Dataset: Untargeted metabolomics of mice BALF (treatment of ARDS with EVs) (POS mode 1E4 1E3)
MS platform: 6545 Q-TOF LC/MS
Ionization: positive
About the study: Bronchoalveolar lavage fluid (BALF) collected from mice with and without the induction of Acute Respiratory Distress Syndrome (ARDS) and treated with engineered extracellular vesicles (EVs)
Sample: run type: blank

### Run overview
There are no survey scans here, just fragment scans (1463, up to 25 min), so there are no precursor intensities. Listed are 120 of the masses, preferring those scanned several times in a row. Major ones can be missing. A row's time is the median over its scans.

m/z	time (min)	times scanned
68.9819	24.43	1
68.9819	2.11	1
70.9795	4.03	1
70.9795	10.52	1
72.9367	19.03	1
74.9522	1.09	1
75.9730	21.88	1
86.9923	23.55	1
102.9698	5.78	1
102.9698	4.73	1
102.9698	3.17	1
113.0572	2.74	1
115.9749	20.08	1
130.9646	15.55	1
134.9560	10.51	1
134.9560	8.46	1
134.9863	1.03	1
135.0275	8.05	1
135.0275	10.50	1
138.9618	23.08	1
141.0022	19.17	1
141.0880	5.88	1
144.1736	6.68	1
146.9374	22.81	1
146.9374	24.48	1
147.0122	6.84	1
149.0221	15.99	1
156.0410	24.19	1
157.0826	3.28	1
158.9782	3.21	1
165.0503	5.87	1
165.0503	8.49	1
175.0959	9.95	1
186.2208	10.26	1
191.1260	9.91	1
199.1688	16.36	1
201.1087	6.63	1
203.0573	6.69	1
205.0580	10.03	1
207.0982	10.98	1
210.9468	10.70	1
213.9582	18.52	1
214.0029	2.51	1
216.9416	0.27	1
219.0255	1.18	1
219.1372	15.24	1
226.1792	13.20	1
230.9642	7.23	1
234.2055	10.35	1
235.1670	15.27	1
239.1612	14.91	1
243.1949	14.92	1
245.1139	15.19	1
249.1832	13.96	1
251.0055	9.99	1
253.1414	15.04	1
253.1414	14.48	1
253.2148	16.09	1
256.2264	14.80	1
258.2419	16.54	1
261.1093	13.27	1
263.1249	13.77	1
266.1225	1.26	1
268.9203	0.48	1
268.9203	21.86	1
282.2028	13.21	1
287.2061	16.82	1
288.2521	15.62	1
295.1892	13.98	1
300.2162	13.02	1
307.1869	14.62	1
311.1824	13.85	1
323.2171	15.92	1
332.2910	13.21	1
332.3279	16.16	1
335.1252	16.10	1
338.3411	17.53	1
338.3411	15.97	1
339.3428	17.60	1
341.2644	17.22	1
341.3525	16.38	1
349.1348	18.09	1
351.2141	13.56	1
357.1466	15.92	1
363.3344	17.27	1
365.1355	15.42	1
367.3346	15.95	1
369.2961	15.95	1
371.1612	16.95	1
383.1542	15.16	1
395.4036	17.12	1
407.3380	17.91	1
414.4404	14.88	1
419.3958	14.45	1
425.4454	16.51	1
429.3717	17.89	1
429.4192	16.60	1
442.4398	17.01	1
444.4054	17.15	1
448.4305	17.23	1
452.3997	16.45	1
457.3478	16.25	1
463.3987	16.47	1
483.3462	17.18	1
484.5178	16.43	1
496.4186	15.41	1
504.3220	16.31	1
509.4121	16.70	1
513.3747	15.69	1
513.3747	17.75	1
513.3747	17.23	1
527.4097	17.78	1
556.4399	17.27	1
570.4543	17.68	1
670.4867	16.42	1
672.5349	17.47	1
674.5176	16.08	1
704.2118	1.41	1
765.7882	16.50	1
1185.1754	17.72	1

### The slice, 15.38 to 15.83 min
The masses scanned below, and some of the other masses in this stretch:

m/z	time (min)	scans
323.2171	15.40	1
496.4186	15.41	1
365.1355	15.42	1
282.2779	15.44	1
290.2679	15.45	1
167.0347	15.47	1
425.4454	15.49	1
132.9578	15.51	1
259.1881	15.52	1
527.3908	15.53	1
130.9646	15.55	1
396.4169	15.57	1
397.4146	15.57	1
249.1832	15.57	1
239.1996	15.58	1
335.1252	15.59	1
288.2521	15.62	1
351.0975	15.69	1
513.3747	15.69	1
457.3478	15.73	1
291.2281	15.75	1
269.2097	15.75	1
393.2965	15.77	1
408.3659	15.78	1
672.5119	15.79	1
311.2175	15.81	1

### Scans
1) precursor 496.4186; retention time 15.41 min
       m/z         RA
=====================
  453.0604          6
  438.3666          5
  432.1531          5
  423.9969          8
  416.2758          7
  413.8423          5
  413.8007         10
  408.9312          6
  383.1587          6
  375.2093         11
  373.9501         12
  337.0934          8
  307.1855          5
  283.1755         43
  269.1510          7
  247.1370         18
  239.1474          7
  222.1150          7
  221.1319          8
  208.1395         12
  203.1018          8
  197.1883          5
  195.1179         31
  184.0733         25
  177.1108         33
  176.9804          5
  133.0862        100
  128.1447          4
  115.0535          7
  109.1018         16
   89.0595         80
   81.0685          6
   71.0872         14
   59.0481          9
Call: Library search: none. No formula scored well.

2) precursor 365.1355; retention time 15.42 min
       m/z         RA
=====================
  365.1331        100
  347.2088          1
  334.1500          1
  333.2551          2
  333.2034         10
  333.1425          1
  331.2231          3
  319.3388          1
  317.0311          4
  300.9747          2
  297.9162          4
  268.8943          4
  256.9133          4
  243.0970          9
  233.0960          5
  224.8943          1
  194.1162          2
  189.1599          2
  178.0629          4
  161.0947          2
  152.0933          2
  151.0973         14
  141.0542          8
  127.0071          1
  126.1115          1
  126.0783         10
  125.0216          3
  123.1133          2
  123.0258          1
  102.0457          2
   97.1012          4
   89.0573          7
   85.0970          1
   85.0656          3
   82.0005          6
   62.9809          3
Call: The ion is C20H22NaO5+. This ion alone may not settle the call.

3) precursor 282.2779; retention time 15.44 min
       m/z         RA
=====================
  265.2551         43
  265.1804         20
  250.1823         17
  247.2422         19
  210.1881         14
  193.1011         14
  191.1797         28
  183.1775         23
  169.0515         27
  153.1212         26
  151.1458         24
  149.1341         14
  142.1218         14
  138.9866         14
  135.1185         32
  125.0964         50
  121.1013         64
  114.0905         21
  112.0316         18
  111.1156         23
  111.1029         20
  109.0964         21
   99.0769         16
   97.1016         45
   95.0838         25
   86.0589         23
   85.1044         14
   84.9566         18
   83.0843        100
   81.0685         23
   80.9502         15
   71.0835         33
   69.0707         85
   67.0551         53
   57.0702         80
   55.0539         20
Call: Best ion formula, uncertain: C18H36NO+. Estimated probability 0.82.
Peak assignments:
- 55.0539 C4H7+
- 57.0702 C4H9+
- 67.0551 C5H7+
- 69.0707 C5H9+
- 81.0685 C6H9+
- 83.0843 C6H11+
- 86.0589 C4H8NO+
- 97.1016 C7H13+
- 111.1156 C8H15+
- 114.0905 C6H12NO+
- 121.1013 C9H13+
- 125.0964 C8H13O+
- 142.1218 C8H16NO+
- 149.1341 C11H17+
- 247.2422 C18H31+
- 265.2551 C18H33O+

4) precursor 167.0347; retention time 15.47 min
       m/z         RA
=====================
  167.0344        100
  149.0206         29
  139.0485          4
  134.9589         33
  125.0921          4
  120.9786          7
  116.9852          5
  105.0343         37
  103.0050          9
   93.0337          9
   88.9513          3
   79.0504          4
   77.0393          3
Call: Likely formula C8H6O4 ([M+H]+, ion C8H7O4+).

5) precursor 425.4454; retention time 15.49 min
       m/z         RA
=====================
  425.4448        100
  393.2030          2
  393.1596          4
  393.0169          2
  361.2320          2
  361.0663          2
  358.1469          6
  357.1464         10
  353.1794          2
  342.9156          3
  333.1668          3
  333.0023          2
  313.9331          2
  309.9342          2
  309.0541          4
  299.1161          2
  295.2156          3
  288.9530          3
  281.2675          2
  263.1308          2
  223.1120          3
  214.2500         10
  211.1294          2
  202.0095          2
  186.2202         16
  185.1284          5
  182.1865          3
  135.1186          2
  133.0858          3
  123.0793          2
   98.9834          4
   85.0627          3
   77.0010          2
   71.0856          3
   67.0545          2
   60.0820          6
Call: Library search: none. No formula scored well.

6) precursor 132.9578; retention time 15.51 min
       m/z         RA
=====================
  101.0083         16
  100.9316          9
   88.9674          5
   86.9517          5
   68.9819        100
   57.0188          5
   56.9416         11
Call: Reads as inorganic or metal-containing ion. Estimated probability 0.80.

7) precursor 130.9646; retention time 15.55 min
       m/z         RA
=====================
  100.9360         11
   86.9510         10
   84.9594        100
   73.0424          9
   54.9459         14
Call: Reads as inorganic or metal-containing ion. Estimated probability 0.80.

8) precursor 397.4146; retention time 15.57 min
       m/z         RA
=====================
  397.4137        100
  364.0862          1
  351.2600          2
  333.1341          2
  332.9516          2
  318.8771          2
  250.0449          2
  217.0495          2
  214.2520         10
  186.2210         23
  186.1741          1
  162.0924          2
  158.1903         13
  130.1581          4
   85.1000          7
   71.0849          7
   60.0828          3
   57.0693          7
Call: Likely formula C25H52N2O ([M+H]+, ion C25H53N2O+). Estimated probability 0.96. Likely class: Organic carbonic acids and derivatives.
Peak assignments:
- 57.0693 C4H9+
- 71.0849 C5H11+
- 85.1000 C6H13+
- 130.1581 C8H20N+
- 158.1903 C10H24N+
- 186.2210 C12H28N+
- 214.2520 C14H32N+
- 397.4137 precursor

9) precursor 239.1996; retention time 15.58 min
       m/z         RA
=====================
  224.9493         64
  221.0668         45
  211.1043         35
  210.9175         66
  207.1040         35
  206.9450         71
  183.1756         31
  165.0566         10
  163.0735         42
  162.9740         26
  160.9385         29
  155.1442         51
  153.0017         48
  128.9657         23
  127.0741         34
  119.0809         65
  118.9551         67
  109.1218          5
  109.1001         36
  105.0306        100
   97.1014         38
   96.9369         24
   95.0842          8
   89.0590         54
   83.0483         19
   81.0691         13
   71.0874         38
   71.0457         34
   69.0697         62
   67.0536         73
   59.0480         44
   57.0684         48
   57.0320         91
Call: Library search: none. No formula scored well.

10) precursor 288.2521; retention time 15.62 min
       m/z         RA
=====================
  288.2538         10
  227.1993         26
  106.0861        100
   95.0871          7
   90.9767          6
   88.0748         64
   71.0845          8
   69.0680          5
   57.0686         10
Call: Level 2: Lauryl diethanolamide | C16H33NO3 | [M+H]+ | CCCCCCCCCCCC(=O)N(CCO)CCO Chain isomers are possible. Belongs to Lipids and lipid-like molecules / Fatty Acyls.
Peak assignments:
- 57.0686 C4H9+
- 71.0845 C5H11+
- 88.0748 C4H10NO+
- 95.0871 C7H11+
- 106.0861 C4H12NO2+
- 227.1993 C14H27O2+
- 288.2538 precursor

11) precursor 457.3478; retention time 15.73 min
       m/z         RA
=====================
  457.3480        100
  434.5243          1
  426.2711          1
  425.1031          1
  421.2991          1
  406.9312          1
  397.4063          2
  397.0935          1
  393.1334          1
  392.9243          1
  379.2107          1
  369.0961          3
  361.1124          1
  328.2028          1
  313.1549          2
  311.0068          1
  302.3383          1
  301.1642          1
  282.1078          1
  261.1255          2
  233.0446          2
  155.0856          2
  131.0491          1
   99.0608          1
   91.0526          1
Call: Best ion formula, uncertain: C24H50NaO6+. This ion alone may not settle the call.

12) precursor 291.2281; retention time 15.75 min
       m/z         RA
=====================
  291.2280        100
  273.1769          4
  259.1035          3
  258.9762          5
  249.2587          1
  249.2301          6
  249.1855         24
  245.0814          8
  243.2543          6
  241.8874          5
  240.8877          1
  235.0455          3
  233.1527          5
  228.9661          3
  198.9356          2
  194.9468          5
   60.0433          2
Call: The ion is C17H32NaO2+. This ion alone may not settle the call.

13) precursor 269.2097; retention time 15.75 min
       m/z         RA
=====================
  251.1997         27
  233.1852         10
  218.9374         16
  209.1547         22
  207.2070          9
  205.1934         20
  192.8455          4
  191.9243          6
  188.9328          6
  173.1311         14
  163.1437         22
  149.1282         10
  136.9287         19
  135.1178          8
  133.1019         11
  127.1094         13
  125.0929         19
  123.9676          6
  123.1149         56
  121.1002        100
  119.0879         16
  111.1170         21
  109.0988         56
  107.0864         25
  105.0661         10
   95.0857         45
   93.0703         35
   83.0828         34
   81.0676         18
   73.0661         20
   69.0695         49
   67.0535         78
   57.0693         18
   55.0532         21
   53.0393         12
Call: Best ion formula, uncertain: C16H29O3+. Estimated probability 0.60.
Peak assignments:
- 53.0393 C4H5+
- 55.0532 C4H7+
- 57.0693 C4H9+
- 67.0535 C5H7+
- 69.0695 C5H9+
- 73.0661 C4H9O+
- 93.0703 C7H9+
- 95.0857 C7H11+
- 107.0864 C8H11+
- 111.1170 C8H15+
- 121.1002 C9H13+
- 133.1019 C10H13+
- 135.1178 C10H15+
- 173.1311 C13H17+
- 205.1934 C15H25+
- 209.1547 C13H21O2+
- 251.1997 C16H27O2+

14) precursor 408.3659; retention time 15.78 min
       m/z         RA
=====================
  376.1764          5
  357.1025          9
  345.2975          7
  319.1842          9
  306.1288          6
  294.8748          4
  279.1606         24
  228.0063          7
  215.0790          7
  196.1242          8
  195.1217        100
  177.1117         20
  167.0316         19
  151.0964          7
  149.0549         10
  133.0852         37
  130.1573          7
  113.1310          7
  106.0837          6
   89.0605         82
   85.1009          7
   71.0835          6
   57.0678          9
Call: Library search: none. No formula scored well.

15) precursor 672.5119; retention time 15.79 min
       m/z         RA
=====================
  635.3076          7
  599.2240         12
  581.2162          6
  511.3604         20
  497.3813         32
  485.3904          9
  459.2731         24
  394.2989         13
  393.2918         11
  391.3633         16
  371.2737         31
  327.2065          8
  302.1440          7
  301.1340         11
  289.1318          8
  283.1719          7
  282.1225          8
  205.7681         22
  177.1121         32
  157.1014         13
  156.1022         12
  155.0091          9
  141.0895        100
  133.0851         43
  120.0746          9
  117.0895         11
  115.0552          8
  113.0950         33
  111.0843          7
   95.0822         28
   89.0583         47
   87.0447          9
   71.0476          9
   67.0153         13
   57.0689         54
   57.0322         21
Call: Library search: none. No formula scored well.

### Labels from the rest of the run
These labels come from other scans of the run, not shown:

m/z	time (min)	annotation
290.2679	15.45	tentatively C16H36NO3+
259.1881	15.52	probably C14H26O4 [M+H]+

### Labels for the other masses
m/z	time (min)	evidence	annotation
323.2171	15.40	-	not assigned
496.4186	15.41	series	probably a PEG-type polymer or detergent, one of a series with steps of C2H4O
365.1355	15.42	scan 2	probably C20H22NaO5+
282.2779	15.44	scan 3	tentatively C18H36NO+
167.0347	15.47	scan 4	probably C8H6O4 [M+H]+
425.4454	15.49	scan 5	not assigned
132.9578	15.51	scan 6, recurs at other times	probably an inorganic or metal-containing ion (perhaps background, or a peak's tail)
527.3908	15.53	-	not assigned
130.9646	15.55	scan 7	probably an inorganic or metal-containing ion
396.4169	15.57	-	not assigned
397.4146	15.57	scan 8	probably C25H52N2O [M+H]+
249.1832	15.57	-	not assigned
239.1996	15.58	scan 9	not assigned
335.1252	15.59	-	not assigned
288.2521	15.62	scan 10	putatively Lauryl diethanolamide or an isomer, C16H33NO3 [M+H]+, usually a lab contaminant
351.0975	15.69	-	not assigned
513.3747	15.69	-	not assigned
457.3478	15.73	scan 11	tentatively C24H50NaO6+
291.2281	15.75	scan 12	probably C17H32NaO2+
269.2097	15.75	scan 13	tentatively C16H29O3+
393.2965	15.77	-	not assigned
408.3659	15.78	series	probably a PEG-type polymer or detergent, one of a series with steps of C2H4O
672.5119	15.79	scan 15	not assigned
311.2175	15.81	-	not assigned